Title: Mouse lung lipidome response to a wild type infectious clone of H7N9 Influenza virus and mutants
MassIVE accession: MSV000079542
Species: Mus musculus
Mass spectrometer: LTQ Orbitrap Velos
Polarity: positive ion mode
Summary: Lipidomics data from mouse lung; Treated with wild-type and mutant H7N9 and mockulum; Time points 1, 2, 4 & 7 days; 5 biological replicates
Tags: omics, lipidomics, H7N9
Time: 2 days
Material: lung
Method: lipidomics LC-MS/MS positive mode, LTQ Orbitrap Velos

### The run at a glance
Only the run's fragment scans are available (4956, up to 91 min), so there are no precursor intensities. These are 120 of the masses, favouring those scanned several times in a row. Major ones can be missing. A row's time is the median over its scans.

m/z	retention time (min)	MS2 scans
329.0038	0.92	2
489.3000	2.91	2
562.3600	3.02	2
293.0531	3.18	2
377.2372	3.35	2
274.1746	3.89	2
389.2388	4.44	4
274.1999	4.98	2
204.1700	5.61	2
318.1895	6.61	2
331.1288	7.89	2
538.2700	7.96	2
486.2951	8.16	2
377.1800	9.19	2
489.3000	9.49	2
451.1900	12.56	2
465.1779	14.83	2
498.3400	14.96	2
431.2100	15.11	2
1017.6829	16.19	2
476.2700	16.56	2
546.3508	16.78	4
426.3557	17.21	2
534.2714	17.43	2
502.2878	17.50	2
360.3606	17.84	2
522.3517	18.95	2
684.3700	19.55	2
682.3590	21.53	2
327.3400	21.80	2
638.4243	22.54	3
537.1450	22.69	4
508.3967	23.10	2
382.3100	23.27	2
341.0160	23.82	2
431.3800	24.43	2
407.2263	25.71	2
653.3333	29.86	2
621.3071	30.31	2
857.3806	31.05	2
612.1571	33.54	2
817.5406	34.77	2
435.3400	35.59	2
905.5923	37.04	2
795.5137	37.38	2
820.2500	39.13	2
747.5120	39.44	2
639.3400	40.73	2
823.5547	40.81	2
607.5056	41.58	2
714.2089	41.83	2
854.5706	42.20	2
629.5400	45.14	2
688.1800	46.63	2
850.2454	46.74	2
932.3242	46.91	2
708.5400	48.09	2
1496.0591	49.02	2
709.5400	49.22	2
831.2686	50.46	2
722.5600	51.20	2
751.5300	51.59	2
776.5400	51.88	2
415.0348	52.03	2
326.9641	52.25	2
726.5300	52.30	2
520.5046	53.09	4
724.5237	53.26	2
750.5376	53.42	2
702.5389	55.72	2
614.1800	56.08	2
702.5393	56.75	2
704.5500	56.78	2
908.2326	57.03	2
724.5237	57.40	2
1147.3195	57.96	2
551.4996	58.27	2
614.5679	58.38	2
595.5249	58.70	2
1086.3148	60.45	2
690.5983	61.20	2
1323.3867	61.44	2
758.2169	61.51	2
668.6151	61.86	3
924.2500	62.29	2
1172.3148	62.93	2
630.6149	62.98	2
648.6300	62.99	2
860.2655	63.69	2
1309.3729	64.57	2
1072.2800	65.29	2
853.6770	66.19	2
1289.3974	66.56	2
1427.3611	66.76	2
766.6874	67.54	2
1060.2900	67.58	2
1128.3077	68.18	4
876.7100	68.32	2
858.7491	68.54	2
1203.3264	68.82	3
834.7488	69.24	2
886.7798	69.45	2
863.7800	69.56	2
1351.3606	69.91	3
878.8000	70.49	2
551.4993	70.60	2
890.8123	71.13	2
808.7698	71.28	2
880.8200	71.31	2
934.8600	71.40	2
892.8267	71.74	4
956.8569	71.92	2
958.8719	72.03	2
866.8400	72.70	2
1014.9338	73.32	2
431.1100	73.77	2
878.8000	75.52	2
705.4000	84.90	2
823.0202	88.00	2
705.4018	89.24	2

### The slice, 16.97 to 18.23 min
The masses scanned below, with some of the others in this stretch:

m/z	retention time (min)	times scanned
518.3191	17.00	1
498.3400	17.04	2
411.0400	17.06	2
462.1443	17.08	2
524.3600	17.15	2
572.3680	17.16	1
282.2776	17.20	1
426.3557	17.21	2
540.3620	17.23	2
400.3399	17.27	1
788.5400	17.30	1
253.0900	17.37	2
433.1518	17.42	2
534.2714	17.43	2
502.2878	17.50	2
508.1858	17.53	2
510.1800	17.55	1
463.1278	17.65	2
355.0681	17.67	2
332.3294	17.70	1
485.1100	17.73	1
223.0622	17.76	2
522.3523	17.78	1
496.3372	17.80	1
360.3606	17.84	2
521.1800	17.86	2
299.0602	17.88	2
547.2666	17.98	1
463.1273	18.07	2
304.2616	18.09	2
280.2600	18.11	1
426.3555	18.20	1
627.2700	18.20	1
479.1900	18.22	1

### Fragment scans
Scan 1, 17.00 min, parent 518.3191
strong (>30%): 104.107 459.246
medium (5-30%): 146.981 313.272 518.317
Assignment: [M+Na]+ of LPC 16:0, C24H50NO7P. (p = 0.97).
Assigned peaks: m/z 104.107 C5H14NO+; m/z 146.981 C2H5NaO4P+; m/z 313.272 C19H37O3+; m/z 459.246 C21H41NaO7P+ (C3H9N lost); m/z 518.317 C24H50NNaO7P+ precursor

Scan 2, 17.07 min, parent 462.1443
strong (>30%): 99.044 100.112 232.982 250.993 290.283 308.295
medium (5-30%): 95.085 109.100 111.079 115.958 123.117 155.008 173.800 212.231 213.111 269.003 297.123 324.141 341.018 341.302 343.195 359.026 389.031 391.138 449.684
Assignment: Low-mass fragments fit 123.117 C9H15+, 109.100 C8H13+, 100.112 C6H14N+, 99.044 C5H7O2+, 95.085 C7H11+. Formula: undetermined. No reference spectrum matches.

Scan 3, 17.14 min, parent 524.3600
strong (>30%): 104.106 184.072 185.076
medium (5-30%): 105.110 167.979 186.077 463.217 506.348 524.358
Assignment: Tentative composition C26H53NO7P+. The selected precursor is its M+2 isotope peak. (p = 0.60)

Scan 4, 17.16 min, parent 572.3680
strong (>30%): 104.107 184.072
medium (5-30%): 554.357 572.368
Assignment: lysophosphatidylcholine; LPC 22:4; C30H54NO7P; [M+H]+.
Assigned peaks: m/z 104.107 C5H14NO+; m/z 184.072 C5H15NO4P+; m/z 554.357 C30H53NO6P+ (H2O lost); m/z 572.368 C30H55NO7P+ precursor

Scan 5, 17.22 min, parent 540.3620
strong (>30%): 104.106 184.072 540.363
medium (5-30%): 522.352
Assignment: C26H55NO8P+; most likely C26H54NO8P as [M+H]+. No structure assigned. (p = 0.91).
Assigned peaks: m/z 104.106 C5H14NO+; m/z 184.072 C5H15NO4P+; m/z 522.352 C26H53NO7P+ (H2O lost); m/z 540.363 C26H55NO8P+ precursor

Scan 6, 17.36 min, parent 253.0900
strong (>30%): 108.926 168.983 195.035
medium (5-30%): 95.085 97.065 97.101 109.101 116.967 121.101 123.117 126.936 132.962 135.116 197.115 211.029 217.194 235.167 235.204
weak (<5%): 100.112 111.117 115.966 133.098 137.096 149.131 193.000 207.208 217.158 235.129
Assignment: Low-mass fragments fit 135.116 C10H15+, 123.117 C9H15+, 121.101 C9H13+, 109.101 C8H13+, 97.101 C7H13+, 97.065 C6H9O+, 95.085 C7H11+. Formula: undetermined. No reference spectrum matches.

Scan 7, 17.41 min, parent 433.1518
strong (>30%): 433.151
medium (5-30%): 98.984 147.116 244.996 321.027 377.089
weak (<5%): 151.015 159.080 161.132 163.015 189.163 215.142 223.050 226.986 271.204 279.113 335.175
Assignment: Precursor loses C4H8 to 377.089. Low-mass fragments fit 161.132 C12H17+, 147.116 C11H15+. Formula: undetermined. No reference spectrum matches.

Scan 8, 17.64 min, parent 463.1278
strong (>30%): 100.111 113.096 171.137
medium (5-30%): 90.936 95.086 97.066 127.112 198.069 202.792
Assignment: Low-mass fragments fit 113.096 C7H13O+, 100.111 C6H14N+. Formula candidates: C16H23N4O12+ 0.10. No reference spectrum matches.

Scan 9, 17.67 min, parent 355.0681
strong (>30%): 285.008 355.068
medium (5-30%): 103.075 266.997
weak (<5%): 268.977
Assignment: Likely siloxane background ion. (p = 0.95)

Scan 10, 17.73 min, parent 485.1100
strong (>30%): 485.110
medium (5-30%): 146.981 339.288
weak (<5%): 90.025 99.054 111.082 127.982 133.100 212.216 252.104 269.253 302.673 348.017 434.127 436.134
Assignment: Low-mass fragments fit 133.100 C10H13+, 99.054 C4H7N2O+. Formula: undetermined. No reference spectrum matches.

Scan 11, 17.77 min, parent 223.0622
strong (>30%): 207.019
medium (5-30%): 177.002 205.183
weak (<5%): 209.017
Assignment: Likely siloxane background ion. A better scan would help confirm this. (p = 0.93)

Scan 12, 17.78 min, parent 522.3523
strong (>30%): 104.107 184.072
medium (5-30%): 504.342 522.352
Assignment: Lipid: LPC 18:1 (C26H52NO7P, [M+H]+).
Assigned peaks: m/z 104.107 C5H14NO+; m/z 184.072 C5H15NO4P+; m/z 504.342 C26H51NO6P+ (H2O lost); m/z 522.352 C26H53NO7P+ precursor

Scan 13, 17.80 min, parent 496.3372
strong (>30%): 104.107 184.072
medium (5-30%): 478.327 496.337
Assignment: [M+H]+ of LPC 16:0, C24H50NO7P (rule-based lipid annotation). The spectrum gives chain length, not branching or attachment site.
Assigned peaks: m/z 104.107 C5H14NO+; m/z 184.072 C5H15NO4P+; m/z 478.327 C24H49NO6P+ (H2O lost); m/z 496.337 C24H51NO7P+ precursor

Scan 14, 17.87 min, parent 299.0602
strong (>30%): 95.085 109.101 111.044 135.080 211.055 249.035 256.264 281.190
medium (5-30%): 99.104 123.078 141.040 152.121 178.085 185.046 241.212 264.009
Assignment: Low-mass fragments fit 95.085 C7H11+. Formula: undetermined. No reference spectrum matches.

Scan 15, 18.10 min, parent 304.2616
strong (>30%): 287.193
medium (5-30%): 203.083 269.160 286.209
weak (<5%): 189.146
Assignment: Tentative composition C20H34NO+. Some main peaks are unassigned, so the spectrum may be mixed.

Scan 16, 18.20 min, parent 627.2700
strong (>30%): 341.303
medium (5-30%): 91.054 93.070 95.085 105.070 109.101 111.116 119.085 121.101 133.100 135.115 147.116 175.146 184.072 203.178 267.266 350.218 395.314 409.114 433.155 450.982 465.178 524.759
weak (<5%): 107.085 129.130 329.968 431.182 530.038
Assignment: Low-mass fragments fit 147.116 C11H15+, 121.101 C9H13+, 119.085 C9H11+, 111.116 C8H15+, 109.101 C8H13+, 105.070 C8H9+, 95.085 C7H11+, 93.070 C7H9+, 91.054 C7H7+. Formula: undetermined. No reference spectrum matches.

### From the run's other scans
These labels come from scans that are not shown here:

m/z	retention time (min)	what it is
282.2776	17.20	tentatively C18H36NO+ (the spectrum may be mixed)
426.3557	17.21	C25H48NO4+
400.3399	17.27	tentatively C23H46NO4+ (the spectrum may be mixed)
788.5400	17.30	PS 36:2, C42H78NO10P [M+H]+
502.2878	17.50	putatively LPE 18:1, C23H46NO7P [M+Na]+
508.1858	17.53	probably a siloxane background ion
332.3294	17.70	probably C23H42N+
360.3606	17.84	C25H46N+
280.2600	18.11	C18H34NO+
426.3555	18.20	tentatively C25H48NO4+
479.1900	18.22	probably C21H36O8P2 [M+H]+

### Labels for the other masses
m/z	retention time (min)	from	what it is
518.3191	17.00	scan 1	LPC 16:0, C24H50NO7P [M+Na]+
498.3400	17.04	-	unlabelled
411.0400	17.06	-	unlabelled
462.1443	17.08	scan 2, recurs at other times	unlabelled (perhaps background, or a peak's tail)
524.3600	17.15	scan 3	perhaps an isotope peak of C26H53NO7P+
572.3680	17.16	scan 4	LPC 22:4, C30H54NO7P [M+H]+
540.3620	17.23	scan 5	probably C26H54NO8P [M+H]+
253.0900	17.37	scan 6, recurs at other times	unlabelled (perhaps background, or a peak's tail)
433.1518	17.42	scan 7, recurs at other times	unlabelled (perhaps background, or a peak's tail)
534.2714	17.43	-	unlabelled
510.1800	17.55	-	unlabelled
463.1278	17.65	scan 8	unlabelled
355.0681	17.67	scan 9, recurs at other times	probably a siloxane background ion (perhaps background, or a peak's tail)
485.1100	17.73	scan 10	unlabelled
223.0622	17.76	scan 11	probably a siloxane background ion
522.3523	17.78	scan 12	LPC 18:1, C26H52NO7P [M+H]+
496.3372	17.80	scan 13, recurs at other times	LPC 16:0, C24H50NO7P [M+H]+ (perhaps background, or a peak's tail)
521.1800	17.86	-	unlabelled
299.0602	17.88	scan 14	unlabelled
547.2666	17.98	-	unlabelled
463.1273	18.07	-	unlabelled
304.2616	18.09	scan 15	tentatively C20H34NO+ (the spectrum may be mixed)
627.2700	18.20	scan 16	unlabelled